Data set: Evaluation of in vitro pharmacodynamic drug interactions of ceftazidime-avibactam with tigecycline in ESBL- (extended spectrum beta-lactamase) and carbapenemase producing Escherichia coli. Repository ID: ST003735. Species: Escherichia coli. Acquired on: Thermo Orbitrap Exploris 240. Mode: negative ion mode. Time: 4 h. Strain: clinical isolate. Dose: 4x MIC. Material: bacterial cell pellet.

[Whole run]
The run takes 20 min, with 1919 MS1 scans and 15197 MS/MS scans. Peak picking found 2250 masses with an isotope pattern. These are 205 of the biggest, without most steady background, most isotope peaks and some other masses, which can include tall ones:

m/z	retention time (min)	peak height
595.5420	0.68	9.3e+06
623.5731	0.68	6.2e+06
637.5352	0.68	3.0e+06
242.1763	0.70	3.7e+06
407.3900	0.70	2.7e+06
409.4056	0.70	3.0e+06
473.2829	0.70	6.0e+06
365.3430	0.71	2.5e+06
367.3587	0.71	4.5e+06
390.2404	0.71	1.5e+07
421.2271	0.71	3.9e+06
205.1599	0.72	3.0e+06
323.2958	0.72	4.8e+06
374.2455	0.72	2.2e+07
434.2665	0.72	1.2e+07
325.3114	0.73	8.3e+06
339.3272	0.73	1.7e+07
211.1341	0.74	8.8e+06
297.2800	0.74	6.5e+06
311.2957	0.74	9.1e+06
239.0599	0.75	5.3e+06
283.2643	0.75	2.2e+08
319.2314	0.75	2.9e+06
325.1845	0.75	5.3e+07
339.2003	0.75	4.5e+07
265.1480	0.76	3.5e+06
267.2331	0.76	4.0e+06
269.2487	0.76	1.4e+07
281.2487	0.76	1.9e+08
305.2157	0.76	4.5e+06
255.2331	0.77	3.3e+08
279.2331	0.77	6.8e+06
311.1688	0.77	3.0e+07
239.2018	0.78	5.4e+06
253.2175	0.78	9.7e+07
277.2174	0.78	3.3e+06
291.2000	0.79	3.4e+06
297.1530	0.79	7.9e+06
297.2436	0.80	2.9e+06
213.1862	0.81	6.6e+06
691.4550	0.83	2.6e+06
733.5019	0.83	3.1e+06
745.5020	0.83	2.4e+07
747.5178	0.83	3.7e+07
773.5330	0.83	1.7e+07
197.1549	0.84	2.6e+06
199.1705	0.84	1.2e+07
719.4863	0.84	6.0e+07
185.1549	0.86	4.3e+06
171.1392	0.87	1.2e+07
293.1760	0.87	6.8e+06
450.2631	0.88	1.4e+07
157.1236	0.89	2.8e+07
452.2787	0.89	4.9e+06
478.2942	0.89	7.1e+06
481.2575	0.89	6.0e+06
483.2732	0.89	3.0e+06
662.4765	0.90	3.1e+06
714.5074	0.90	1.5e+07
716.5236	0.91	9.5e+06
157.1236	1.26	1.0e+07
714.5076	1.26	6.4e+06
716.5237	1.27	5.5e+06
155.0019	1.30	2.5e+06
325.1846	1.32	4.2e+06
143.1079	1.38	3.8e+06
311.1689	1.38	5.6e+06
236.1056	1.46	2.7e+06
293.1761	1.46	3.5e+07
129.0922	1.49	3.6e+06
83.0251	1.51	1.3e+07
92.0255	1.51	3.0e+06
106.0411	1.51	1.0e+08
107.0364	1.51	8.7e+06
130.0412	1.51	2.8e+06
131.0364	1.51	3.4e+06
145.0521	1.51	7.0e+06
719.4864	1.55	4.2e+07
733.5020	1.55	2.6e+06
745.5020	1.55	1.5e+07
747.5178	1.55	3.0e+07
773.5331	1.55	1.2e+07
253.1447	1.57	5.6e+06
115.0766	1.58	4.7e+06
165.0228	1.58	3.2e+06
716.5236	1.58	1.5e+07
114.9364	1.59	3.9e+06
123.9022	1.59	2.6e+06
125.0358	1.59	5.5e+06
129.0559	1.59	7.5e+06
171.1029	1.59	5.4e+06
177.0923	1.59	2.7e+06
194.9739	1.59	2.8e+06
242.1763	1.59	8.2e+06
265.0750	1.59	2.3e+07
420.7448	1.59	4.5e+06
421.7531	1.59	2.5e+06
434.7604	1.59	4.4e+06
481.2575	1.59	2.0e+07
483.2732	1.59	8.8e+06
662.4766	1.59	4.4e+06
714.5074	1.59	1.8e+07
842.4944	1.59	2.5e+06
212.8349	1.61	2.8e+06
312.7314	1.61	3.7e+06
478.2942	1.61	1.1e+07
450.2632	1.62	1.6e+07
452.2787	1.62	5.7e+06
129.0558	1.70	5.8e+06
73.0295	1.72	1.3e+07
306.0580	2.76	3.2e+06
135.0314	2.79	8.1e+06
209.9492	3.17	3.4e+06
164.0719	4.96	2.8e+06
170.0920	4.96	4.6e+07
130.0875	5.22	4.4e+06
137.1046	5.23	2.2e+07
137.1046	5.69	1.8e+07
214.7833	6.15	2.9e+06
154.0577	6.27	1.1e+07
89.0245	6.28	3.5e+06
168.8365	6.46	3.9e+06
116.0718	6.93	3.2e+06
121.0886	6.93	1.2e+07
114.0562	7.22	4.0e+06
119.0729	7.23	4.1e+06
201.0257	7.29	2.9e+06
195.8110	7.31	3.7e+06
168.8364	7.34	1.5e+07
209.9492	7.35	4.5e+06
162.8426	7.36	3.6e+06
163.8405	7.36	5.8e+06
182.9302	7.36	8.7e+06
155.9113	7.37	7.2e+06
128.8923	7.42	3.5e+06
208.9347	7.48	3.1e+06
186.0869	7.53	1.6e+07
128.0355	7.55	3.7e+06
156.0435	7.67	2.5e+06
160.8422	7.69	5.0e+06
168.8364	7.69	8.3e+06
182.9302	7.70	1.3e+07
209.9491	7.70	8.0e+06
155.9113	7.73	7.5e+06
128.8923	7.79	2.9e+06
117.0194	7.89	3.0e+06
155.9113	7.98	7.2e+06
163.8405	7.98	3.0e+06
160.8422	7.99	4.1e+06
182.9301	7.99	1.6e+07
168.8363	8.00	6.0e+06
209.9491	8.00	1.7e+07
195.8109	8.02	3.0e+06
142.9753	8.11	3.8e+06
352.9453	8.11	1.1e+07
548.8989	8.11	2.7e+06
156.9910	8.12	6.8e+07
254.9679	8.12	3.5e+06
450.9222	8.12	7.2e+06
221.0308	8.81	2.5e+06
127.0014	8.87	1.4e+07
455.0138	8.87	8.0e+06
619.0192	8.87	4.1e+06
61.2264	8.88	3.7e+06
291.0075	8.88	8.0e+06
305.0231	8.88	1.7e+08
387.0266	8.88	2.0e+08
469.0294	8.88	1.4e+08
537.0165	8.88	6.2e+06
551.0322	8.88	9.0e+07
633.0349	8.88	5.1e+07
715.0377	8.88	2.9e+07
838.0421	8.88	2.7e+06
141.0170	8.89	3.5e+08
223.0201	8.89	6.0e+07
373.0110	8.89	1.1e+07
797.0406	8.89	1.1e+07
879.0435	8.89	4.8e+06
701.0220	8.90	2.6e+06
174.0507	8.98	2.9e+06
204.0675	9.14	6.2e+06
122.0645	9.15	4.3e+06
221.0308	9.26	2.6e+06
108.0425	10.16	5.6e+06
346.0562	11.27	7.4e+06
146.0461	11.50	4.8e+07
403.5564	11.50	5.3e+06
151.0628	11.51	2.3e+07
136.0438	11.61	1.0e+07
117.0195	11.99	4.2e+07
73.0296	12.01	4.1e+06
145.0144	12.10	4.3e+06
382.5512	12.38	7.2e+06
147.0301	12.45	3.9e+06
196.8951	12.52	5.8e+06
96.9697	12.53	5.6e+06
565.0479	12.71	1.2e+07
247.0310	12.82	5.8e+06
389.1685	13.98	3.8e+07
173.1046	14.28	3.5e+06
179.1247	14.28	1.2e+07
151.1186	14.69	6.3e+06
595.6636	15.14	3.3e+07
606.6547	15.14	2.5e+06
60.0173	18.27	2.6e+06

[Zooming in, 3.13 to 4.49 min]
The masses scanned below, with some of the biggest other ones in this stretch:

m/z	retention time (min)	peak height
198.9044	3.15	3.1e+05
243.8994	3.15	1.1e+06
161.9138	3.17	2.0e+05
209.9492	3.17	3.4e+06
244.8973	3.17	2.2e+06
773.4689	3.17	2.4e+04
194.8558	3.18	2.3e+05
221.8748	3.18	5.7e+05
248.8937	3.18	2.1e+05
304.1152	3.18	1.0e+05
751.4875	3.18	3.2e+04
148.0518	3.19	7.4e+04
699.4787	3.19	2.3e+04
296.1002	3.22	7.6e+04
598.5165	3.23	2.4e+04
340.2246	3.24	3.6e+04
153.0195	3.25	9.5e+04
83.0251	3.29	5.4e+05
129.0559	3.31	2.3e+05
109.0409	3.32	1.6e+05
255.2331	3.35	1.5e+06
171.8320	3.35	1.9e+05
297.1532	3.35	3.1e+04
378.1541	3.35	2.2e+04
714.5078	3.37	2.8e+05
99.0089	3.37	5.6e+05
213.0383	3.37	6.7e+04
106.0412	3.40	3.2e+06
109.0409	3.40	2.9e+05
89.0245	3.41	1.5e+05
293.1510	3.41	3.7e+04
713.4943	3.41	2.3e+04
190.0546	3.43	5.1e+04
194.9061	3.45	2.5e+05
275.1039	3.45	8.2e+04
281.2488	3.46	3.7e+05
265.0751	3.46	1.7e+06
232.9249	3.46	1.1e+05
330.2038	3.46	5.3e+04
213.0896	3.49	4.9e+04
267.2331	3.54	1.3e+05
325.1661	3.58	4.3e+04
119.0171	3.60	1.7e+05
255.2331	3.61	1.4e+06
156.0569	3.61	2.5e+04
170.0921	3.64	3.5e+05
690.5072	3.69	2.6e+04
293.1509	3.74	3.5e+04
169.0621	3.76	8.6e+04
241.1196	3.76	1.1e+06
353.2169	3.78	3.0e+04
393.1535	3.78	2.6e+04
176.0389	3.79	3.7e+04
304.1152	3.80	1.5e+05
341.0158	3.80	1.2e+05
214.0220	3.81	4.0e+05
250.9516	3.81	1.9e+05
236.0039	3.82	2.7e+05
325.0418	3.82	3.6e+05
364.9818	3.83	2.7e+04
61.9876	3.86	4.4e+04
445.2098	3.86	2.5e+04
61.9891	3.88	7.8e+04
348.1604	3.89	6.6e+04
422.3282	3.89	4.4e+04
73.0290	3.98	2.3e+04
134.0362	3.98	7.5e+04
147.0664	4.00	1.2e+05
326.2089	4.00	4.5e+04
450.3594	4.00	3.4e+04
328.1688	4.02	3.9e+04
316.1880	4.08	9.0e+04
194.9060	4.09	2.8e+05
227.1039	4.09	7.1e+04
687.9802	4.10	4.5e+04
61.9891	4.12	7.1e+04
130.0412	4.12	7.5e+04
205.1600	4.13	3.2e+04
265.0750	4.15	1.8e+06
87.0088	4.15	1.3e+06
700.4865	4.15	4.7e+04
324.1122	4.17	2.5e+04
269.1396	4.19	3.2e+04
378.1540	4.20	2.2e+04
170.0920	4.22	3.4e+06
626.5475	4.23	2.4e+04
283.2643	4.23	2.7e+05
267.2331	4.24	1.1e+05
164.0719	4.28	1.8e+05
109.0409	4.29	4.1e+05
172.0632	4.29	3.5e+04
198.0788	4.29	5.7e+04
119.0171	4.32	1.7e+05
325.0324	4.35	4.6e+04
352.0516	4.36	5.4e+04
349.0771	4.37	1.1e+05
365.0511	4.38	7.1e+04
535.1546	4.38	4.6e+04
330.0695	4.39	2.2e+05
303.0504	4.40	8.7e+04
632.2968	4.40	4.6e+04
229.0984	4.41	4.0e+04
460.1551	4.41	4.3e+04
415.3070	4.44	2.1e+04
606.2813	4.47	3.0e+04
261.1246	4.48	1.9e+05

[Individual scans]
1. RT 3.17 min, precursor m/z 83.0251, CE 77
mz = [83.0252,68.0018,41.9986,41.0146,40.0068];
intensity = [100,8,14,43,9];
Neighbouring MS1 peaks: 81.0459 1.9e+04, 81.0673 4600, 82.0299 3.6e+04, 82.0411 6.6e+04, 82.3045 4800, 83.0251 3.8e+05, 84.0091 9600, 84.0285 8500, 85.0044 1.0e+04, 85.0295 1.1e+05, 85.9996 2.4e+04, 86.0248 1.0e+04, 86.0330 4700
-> C3H3N2O-; most likely C3H4N2O as [M-H]-. No structure assigned.
Candidates for C3H4N2O [M-H]-, with the chance of each:
43% N-cyanoacetamide, CC(=O)NC#N
57% other
Peaks:
83.0252: precursor
68.0018: C2N2O-•
41.9986: CNO- (loss of C2H3N)

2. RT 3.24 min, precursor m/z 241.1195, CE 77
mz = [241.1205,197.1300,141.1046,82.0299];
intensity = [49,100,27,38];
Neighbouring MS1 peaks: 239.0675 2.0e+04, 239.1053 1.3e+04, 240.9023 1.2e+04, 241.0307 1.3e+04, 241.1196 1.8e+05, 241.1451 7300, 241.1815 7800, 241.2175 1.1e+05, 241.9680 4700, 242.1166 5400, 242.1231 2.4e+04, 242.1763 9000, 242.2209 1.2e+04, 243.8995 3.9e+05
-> C11H17N2O4-; most likely C11H18N2O4 as [M-H]-. No structure assigned. Likely class: Carboxylic acids and derivatives.
Candidates for C11H18N2O4 [M-H]-, with the chance of each:
41% Pyroglutamylleucine, CC(C)CC(NC(=O)C1CCC(=O)N1)C(=O)O
28% PyroglutamylIsoleucine, CCC(C)C(NC(=O)C1CCC(=O)N1)C(=O)O
5% 2-[(5-oxopyrrolidine-2-carbonyl)amino]hexanoic acid, CCCCC(NC(=O)C1CCC(=O)N1)C(=O)O
26% other
Peaks:
241.1205: precursor
197.1300: C10H17N2O2- (loss of CO2)
82.0299: C4H4NO-

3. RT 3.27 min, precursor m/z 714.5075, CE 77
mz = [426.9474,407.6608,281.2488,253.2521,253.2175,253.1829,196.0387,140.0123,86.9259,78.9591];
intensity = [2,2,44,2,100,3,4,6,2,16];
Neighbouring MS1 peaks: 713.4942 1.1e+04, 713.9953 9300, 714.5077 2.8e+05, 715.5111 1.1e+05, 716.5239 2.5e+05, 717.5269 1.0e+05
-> Level 3: PE 16:1_18:1 | C39H74NO8P | [M-H]-. Double-bond positions are not determined.
Peaks:
281.2488: C18H33O2-
253.2175: C16H29O2-
140.0123: C2H7NO4P-
78.9591: O3P-

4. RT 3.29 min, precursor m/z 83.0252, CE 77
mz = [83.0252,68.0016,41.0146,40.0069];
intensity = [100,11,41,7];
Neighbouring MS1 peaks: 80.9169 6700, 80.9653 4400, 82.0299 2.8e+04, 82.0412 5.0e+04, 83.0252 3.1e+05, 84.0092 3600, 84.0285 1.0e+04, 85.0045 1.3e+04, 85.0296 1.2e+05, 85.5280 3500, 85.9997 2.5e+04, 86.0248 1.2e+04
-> C3H3N2O-; most likely C3H4N2O as [M-H]-. No structure assigned.
Candidates for C3H4N2O [M-H]-, with the chance of each:
43% N-cyanoacetamide, CC(=O)NC#N
57% other
Peaks:
83.0252: precursor
68.0016: C2N2O-•

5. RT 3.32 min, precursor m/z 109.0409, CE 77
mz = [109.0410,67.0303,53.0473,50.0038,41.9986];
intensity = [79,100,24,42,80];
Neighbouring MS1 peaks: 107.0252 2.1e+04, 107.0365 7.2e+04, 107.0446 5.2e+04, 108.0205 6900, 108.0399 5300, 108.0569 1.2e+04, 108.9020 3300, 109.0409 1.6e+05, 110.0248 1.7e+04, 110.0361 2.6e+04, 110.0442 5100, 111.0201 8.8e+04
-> C5H5N2O-; most likely C5H6N2O as [M-H]-. No structure assigned.
Candidates for C5H6N2O [M-H]-, with the chance of each:
36% 1-Acetylimidazole, CC(=O)n1ccnc1
3% 1-(1H-imidazol-5-yl)ethenol, C=C(O)c1cnc[nH]1
61% other
Peaks:
109.0410: precursor
67.0303: C3H3N2- (loss of C2H2O)
50.0038: C3N- (loss of C2H5NO)
41.9986: CNO- (loss of C4H5N)

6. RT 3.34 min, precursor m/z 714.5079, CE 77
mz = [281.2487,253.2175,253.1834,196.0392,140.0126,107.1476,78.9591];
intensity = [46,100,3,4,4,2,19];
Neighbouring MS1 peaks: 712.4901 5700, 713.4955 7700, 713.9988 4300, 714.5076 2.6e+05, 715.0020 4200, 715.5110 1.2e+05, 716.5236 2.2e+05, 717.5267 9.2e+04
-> phosphatidylethanolamine; PE 16:1_18:1; C39H74NO8P; [M-H]-. Double-bond positions are not determined.
Peaks:
281.2487: C18H33O2-
253.2175: C16H29O2-
78.9591: O3P-

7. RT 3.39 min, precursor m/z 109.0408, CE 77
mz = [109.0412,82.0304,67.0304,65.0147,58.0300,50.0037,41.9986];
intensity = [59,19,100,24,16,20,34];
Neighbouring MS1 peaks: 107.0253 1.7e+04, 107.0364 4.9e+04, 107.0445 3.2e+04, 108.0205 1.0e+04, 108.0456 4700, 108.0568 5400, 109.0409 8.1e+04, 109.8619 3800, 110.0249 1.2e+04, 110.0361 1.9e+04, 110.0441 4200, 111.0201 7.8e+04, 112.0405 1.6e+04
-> C5H5N2O-; most likely C5H6N2O as [M-H]-. No structure assigned.
Candidates for C5H6N2O [M-H]-, with the chance of each:
31% N-[(Z)-2-cyanoethenyl]acetamide, CC(=O)NC=CC#N
8% N-(1-cyanoethenyl)acetamide, C=C(C#N)NC(C)=O
61% other
Peaks:
109.0412: precursor
82.0304: C4H4NO- (loss of HCN)
67.0304: C3H3N2- (loss of C2H2O)
65.0147: C3HN2- (loss of C2H4O)
50.0037: C3N- (loss of C2H5NO)
41.9986: CNO- (loss of C4H5N)

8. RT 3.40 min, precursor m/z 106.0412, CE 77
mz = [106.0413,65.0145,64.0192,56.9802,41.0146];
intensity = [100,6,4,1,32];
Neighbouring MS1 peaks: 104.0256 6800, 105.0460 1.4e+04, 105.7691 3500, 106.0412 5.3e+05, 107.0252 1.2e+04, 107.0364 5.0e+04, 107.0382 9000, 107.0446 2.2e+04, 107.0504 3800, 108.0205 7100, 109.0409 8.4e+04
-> C5H4N3-; most likely C5H5N3 as [M-H]-. No structure assigned.
Candidates for C5H5N3 [M-H]-, with the chance of each:
11% 5-ethynyl-1H-imidazol-2-amine, C#Cc1cnc(N)[nH]1
4% CC(CC#N)=NC#N (in silico)
85% other
Peaks:
106.0413: precursor
65.0145: C3HN2- (loss of C2H3N)
64.0192: C4H2N- (loss of CH2N2)

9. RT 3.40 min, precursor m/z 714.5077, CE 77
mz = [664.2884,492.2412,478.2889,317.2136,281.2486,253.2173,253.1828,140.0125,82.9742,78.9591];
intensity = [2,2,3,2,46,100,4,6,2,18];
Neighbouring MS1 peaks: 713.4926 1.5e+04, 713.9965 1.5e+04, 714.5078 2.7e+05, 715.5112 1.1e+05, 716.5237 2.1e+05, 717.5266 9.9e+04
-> The fragments point to phosphatidylethanolamine: PE 16:1_18:1, C39H74NO8P, [M-H]-.
Peaks:
281.2486: C18H33O2-
253.2173: C16H29O2-
140.0125: C2H7NO4P-
78.9591: O3P-

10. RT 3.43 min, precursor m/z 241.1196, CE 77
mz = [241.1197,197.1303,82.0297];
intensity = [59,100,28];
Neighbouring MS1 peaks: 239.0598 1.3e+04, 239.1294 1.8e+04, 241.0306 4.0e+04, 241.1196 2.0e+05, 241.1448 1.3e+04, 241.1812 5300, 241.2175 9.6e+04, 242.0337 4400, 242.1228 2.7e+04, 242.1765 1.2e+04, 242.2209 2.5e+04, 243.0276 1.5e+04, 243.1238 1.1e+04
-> C11H17N2O4-; most likely C11H18N2O4 as [M-H]-. No structure assigned.
Candidates for C11H18N2O4 [M-H]-, with the chance of each:
18% Pyroglutamylleucine, CC(C)CC(NC(=O)C1CCC(=O)N1)C(=O)O
4% PyroglutamylIsoleucine, CCC(C)C(NC(=O)C1CCC(=O)N1)C(=O)O
78% other
Peaks:
241.1197: precursor
197.1303: C10H17N2O2- (loss of CO2)
82.0297: C4H4NO-

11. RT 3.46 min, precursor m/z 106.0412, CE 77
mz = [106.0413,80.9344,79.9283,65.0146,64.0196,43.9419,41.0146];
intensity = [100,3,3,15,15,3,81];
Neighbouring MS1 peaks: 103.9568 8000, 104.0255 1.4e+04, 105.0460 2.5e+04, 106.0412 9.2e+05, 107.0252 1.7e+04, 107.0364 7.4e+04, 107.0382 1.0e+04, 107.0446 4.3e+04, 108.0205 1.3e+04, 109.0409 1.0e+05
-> Composition C5H4N3-; not identified further.
Peaks:
106.0413: precursor
65.0146: C3HN2- (loss of C2H3N)
64.0196: C4H2N- (loss of CH2N2)

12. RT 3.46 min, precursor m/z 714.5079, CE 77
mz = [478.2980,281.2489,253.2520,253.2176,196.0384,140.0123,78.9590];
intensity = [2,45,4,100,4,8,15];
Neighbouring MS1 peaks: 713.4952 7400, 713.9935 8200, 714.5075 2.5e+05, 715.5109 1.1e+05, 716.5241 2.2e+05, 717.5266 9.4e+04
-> The fragments point to phosphatidylethanolamine: PE 16:1_18:1, C39H74NO8P, [M-H]-.
Peaks:
281.2489: C18H33O2-
253.2176: C16H29O2-
196.0384: C5H11NO5P-
140.0123: C2H7NO4P-
78.9590: O3P-

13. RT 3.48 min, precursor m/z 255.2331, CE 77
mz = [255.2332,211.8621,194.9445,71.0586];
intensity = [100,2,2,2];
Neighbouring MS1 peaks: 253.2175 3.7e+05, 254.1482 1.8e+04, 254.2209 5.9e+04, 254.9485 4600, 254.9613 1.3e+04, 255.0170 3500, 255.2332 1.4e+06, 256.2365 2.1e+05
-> Composition C16H31O2-; not identified further.

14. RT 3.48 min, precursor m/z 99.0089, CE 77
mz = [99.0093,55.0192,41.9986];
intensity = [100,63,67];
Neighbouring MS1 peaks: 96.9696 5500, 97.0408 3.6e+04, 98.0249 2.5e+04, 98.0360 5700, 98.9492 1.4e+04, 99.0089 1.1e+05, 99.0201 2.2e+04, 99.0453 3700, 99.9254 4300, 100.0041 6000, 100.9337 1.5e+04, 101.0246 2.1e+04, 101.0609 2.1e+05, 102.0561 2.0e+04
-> C4H3O3-; most likely C4H4O3 as [M-H]-. No structure assigned.

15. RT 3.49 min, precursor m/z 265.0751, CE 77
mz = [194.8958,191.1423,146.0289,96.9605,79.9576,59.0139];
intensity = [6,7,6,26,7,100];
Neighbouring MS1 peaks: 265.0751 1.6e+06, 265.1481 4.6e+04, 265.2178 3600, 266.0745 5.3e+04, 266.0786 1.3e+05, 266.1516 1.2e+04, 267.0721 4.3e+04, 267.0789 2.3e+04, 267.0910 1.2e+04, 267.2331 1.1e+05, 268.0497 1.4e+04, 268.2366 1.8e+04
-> C10H17O6S-; most likely C10H18O6S as [M-H]-. No structure assigned. A better scan would help confirm this.
Peaks:
96.9605: HO4S-
59.0139: C2H3O2-

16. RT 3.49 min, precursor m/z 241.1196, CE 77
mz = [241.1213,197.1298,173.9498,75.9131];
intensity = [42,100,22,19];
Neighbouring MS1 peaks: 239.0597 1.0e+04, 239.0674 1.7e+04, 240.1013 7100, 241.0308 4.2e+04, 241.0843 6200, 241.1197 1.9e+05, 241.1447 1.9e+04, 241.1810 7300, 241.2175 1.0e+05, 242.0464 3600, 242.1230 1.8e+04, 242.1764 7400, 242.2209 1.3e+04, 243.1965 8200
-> C11H17N2O4-; most likely C11H18N2O4 as [M-H]-. No structure assigned.
Candidates for C11H18N2O4 [M-H]-, with the chance of each:
14% Pyroglutamylleucine, CC(C)CC(NC(=O)C1CCC(=O)N1)C(=O)O
3% CC(C)CC1NC(=O)C(CCC(=O)O)NC1=O
83% other
Peaks:
241.1213: precursor
197.1298: C10H17N2O2- (loss of CO2)

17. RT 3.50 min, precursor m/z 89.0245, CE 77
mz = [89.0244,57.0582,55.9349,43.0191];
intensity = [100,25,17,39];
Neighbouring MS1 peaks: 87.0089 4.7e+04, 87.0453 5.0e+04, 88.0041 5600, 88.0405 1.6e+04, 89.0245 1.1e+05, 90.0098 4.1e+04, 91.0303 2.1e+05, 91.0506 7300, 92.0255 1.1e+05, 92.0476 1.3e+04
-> Composition C3H5O3-; not identified further.

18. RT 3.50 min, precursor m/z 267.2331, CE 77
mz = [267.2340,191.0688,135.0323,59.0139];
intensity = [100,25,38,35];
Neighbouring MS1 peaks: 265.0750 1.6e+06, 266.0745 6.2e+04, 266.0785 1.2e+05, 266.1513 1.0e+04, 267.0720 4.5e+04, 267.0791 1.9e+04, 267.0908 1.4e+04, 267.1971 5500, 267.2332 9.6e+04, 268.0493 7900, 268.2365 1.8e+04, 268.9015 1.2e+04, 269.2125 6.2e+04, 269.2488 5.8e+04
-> Ion formula probably C17H31O2-. A better scan would help confirm this.

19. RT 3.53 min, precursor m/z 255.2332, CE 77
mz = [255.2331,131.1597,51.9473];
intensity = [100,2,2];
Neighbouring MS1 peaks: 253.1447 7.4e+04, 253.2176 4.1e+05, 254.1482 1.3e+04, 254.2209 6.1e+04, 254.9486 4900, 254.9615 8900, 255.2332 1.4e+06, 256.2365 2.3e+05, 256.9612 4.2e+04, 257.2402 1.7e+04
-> Composition C16H31O2-; not identified further. A better scan would help confirm this.

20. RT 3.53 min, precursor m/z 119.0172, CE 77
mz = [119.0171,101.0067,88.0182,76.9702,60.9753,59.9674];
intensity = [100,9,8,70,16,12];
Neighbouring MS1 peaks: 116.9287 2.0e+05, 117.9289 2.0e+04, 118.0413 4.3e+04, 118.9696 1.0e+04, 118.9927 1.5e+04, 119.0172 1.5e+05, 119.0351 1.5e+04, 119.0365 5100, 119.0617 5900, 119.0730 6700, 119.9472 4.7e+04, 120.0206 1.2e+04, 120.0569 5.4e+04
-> Ion formula probably C4H7O2S-. Likely class: Sulfonyls.
Peaks:
119.0171: precursor
101.0067: C4H5OS- (loss of H2O)
76.9702: CHO2S- (loss of C3H6)
60.9753: CHOS- (loss of C3H6O)

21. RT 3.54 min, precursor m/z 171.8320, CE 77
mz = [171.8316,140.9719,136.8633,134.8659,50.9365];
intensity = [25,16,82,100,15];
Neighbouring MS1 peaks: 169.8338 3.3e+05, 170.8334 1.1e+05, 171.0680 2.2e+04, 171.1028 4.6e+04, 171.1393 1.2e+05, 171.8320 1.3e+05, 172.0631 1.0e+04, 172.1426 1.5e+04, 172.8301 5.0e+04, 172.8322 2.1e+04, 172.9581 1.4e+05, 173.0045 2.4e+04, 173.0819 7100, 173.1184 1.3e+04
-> Likely inorganic or metal-containing ion. A better scan would help confirm this.

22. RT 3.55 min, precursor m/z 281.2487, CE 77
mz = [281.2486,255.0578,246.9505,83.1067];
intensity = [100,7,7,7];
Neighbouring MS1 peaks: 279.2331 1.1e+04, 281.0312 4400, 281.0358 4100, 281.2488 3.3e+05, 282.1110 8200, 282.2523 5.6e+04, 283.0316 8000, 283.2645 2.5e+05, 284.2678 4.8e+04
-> Composition C18H33O2-; not identified further. May be an in-source fragment.

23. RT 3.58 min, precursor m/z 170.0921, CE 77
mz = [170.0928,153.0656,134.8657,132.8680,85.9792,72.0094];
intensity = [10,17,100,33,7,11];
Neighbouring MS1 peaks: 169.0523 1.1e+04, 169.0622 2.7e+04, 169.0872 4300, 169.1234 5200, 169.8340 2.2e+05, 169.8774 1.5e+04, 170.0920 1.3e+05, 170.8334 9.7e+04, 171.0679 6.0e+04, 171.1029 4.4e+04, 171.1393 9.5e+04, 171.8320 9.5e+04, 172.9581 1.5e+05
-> No confident formula. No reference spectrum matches. The spectrum may be mixed.

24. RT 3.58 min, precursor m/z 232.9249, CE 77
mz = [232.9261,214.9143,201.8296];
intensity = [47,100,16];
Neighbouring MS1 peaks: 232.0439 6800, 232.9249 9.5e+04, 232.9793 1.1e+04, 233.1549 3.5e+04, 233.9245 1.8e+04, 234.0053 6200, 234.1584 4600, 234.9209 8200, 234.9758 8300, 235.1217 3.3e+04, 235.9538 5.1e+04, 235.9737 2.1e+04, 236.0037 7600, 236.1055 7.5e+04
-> Likely inorganic or metal-containing ion. A better scan would help confirm this.

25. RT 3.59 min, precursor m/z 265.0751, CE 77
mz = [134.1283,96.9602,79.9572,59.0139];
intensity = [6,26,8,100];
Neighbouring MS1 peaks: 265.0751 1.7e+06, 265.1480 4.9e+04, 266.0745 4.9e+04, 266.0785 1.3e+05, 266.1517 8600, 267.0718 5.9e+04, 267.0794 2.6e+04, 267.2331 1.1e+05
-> C10H17O6S-; most likely C10H18O6S as [M-H]-. No structure assigned. A better scan would help confirm this.
Peaks:
96.9602: HO4S-
59.0139: C2H3O2-

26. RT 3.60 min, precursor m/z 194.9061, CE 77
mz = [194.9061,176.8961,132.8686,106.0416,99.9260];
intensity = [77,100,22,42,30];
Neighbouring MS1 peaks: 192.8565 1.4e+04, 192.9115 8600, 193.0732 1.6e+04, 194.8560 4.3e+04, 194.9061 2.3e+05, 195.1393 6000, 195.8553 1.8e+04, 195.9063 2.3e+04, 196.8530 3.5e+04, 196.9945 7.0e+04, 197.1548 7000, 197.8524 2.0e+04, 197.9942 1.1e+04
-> Likely inorganic or metal-containing ion.

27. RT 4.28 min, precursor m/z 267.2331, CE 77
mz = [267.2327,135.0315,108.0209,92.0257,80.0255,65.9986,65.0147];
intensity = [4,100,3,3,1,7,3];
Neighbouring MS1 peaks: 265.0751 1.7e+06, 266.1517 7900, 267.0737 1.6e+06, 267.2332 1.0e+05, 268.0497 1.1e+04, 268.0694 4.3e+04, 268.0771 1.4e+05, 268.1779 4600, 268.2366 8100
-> Ion formula probably C17H31O2-. Much of the strong signal is not assigned to this ion. The spectrum may be mixed.

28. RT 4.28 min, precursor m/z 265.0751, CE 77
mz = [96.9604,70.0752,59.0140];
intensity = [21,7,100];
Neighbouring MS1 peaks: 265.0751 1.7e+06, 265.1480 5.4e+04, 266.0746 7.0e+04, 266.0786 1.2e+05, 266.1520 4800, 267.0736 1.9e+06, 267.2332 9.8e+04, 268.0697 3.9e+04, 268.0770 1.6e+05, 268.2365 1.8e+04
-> Ion formula probably C10H17O6S-.
Peaks:
96.9604: HO4S-
59.0140: C2H3O2-

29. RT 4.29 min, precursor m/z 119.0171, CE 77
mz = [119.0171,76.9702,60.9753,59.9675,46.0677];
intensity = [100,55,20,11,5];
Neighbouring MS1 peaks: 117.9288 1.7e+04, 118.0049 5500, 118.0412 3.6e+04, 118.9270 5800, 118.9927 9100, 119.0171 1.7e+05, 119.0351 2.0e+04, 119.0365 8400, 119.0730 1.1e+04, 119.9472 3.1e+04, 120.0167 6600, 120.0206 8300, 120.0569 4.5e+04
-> Ion formula probably C4H7O2S-. Likely class: Sulfonyls.
Peaks:
119.0171: precursor
76.9702: CHO2S- (loss of C3H6)
60.9753: CHOS- (loss of C3H6O)

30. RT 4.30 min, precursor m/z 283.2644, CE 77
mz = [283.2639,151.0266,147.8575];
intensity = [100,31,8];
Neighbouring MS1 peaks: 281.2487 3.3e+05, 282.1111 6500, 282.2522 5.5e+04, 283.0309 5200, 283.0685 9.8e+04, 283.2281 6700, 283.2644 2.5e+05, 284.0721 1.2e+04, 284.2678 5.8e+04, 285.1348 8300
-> Composition C18H35O2-; not identified further. A better scan would help confirm this.

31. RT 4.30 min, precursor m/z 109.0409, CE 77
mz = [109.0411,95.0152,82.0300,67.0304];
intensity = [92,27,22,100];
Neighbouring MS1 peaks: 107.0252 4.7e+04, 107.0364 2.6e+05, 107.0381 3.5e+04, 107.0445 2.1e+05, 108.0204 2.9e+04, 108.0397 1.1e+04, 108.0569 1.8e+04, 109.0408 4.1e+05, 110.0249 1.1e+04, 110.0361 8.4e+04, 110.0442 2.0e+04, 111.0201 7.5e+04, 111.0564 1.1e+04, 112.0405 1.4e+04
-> C5H5N2O-; most likely C5H6N2O as [M-H]-. No structure assigned. A better scan would help confirm this.
Candidates for C5H6N2O [M-H]-, with the chance of each:
32% 1-Acetylimidazole, CC(=O)n1ccnc1
4% 1-imidazol-1-ylethenol, C=C(O)n1ccnc1
3% 1-(1H-imidazol-2-yl)ethenol, C=C(O)c1ncc[nH]1
61% other
Peaks:
109.0411: precursor
82.0300: C4H4NO- (loss of HCN)
67.0304: C3H3N2- (loss of C2H2O)

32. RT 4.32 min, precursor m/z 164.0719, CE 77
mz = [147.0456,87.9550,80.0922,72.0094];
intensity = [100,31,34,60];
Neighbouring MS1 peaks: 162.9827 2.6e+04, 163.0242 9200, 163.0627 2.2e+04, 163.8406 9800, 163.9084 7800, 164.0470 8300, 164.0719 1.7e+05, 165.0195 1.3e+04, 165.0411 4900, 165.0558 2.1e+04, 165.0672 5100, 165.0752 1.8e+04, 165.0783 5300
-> Tentatively Phenylalanine, NC(Cc1ccccc1)C(=O)O or a related isomer (C9H11NO2, [M-H]-).
Candidates for C9H11NO2 [M-H]-, with the chance of each:
48% Phenylalanine, NC(Cc1ccccc1)C(=O)O
52% other
Peaks:
147.0456: C9H7O2- (loss of NH3)
72.0094: C2H2NO2- (loss of C7H8)

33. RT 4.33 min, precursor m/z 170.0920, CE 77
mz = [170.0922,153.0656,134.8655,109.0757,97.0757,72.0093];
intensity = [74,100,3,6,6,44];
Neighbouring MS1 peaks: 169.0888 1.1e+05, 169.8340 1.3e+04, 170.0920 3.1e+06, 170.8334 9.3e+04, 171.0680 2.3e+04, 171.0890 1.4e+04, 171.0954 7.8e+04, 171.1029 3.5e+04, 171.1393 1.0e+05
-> Losses from the precursor: NH3 to 153.0656. No confident formula. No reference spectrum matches.

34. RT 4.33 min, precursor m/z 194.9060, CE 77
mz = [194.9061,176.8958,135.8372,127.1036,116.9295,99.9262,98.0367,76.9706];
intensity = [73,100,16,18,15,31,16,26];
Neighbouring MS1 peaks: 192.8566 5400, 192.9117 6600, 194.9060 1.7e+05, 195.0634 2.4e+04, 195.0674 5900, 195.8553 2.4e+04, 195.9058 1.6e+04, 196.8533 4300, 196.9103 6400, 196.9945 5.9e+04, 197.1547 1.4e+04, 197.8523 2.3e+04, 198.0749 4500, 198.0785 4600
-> Likely inorganic or metal-containing ion.

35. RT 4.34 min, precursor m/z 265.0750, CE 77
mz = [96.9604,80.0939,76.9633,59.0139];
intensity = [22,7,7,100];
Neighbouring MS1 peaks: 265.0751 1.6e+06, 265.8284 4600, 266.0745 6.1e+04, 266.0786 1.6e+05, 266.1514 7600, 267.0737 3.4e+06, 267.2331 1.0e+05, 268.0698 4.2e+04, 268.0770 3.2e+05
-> Ion formula probably C10H17O6S-.
Peaks:
96.9604: HO4S-
59.0139: C2H3O2-

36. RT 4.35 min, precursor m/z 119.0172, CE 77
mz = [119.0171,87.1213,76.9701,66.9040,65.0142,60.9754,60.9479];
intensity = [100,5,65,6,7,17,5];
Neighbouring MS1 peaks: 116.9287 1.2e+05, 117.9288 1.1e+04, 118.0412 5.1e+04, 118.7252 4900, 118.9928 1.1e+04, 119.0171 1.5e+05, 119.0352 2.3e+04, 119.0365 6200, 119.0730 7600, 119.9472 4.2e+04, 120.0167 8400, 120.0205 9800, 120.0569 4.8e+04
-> Ion formula probably C4H7O2S-.
Peaks:
119.0171: precursor
76.9701: CHO2S- (loss of C3H6)
60.9754: CHOS- (loss of C3H6O)

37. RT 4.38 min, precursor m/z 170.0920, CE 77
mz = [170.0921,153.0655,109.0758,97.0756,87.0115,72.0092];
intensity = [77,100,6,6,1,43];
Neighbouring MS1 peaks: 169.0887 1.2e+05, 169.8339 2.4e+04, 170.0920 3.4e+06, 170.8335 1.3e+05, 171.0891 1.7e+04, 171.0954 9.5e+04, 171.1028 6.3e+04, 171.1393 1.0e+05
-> Losses from the precursor: NH3 to 153.0655. No confident formula. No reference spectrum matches.

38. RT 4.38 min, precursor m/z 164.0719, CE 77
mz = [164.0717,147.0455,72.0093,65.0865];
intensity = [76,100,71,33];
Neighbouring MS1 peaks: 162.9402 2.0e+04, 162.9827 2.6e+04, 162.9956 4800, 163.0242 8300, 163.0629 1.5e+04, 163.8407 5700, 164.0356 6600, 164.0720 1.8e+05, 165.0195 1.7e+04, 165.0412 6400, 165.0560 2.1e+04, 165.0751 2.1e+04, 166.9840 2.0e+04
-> C9H10NO2-; most likely C9H11NO2 as [M-H]-. No structure assigned.
Candidates for C9H11NO2 [M-H]-, with the chance of each:
36% Phenylalanine, NC(Cc1ccccc1)C(=O)O
4% 4-(2-aminocyclopropyl)benzene-1,3-diol, NC1CC1c1ccc(O)cc1O
60% other
Peaks:
164.0717: precursor
147.0455: C9H7O2- (loss of NH3)
72.0093: C2H2NO2- (loss of C7H8)

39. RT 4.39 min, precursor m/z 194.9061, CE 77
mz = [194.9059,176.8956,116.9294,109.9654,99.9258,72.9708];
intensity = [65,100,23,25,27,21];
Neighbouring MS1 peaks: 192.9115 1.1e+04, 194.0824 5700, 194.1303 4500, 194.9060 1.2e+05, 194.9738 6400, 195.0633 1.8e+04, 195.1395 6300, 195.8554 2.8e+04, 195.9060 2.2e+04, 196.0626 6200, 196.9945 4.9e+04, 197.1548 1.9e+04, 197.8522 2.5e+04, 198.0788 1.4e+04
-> Likely inorganic or metal-containing ion.

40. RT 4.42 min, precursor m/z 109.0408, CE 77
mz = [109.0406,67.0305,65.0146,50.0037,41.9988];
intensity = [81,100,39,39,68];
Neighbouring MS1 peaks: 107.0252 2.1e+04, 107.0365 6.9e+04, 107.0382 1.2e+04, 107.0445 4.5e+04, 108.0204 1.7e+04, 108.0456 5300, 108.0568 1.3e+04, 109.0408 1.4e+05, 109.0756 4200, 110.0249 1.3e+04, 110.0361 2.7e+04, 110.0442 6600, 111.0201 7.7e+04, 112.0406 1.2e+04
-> C5H5N2O-; most likely C5H6N2O as [M-H]-. No structure assigned. A better scan would help confirm this.
Candidates for C5H6N2O [M-H]-, with the chance of each:
27% 1-Acetylimidazole, CC(=O)n1ccnc1
3% 1-imidazol-1-ylethenol, C=C(O)n1ccnc1
70% other
Peaks:
109.0406: precursor
67.0305: C3H3N2- (loss of C2H2O)
65.0146: C3HN2- (loss of C2H4O)
50.0037: C3N- (loss of C2H5NO)
41.9988: CNO- (loss of C4H5N)

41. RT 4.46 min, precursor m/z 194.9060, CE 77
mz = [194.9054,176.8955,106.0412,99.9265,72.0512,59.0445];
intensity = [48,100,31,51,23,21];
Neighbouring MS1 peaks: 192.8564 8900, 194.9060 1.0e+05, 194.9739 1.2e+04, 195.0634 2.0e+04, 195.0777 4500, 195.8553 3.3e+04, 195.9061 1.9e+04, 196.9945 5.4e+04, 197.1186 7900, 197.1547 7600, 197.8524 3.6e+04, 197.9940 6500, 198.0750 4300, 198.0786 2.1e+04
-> Likely inorganic or metal-containing ion. A better scan would help confirm this.

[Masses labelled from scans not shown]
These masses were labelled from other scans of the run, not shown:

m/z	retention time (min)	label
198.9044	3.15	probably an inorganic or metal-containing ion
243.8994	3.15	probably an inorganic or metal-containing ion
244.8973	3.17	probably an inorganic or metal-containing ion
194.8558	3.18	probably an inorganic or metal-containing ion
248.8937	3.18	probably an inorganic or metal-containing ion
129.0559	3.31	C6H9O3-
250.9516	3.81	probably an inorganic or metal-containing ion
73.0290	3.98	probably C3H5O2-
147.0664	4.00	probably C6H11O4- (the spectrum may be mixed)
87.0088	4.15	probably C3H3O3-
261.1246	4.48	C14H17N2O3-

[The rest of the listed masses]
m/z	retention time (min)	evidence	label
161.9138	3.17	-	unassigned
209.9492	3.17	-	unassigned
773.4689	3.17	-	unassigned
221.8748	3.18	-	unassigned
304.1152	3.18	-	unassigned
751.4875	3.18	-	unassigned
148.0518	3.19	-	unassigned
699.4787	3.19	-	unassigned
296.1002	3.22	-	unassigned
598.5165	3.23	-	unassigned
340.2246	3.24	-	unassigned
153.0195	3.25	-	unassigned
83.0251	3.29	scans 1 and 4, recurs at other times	probably C3H4N2O [M-H]- (perhaps background, or a peak's tail)
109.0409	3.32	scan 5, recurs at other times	probably C5H6N2O [M-H]- (perhaps background, or a peak's tail)
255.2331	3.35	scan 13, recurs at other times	probably C16H31O2- (perhaps background, or a peak's tail)
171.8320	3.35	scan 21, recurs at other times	probably an inorganic or metal-containing ion (perhaps background, or a peak's tail)
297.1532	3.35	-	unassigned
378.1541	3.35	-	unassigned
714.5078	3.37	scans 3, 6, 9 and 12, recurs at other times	PE 16:1_18:1, C39H74NO8P [M-H]- (perhaps background, or a peak's tail)
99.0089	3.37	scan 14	probably C4H4O3 [M-H]-
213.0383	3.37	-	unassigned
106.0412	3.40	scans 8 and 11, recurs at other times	probably C5H5N3 [M-H]- (perhaps background, or a peak's tail)
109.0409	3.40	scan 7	probably C5H6N2O [M-H]-
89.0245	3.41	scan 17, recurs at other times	probably C3H5O3- (perhaps background, or a peak's tail)
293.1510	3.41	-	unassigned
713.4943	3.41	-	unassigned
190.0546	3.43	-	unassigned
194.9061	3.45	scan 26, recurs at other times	probably an inorganic or metal-containing ion (perhaps background, or a peak's tail)
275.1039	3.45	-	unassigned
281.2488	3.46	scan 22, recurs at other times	probably C18H33O2- (perhaps background, or a peak's tail)
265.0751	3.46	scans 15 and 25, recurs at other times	probably C10H18O6S [M-H]- (perhaps background, or a peak's tail)
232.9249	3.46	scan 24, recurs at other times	probably an inorganic or metal-containing ion (perhaps background, or a peak's tail)
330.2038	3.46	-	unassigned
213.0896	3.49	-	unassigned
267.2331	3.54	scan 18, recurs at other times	tentatively C17H31O2- (perhaps background, or a peak's tail)
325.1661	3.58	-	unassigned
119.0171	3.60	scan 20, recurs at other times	tentatively C4H7O2S- (perhaps background, or a peak's tail)
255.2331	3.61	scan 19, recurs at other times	probably C16H31O2- (perhaps background, or a peak's tail)
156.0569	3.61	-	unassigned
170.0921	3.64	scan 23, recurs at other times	unassigned (perhaps background, or a peak's tail)
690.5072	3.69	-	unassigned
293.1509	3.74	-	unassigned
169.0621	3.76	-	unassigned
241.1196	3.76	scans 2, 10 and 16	probably C11H18N2O4 [M-H]-
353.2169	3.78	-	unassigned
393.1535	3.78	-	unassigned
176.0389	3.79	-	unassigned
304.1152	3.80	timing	probably [M+NO3]- of the molecule that gives 241.1196 (C11H18N2O4)
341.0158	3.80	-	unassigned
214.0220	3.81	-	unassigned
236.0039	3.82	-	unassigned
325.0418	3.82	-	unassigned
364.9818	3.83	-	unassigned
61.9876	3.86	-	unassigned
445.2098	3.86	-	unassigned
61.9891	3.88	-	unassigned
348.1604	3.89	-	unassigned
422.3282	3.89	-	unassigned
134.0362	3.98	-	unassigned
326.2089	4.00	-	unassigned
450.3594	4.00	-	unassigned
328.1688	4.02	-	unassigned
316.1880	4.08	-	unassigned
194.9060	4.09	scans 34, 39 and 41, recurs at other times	probably an inorganic or metal-containing ion (perhaps background, or a peak's tail)
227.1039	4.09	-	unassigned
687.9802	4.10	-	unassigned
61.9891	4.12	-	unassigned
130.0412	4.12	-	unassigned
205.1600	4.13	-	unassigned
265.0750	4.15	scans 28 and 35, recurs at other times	tentatively C10H17O6S- (perhaps background, or a peak's tail)
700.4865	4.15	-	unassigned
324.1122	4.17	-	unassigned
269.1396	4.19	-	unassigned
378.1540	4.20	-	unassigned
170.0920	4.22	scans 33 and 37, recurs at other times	unassigned (perhaps background, or a peak's tail)
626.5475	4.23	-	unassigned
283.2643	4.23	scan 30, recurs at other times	probably C18H35O2- (perhaps background, or a peak's tail)
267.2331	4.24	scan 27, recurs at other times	tentatively C17H31O2- (the spectrum may be mixed) (perhaps background, or a peak's tail)
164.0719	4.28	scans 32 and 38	tentatively Phenylalanine or an isomer, C9H11NO2 [M-H]-
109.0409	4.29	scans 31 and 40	probably C5H6N2O [M-H]-
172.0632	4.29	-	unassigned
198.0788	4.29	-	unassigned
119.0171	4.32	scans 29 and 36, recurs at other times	tentatively C4H7O2S- (perhaps background, or a peak's tail)
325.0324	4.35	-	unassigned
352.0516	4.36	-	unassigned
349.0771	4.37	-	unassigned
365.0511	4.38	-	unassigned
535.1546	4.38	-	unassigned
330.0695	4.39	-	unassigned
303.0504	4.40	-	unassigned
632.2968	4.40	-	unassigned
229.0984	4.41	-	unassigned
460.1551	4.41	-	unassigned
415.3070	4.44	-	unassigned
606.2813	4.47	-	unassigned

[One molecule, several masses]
- At 3.76 min, 2 masses probably come from one molecule, C11H18N2O4: 241.1196 [M-H]- and 304.1152 [M+NO3]-.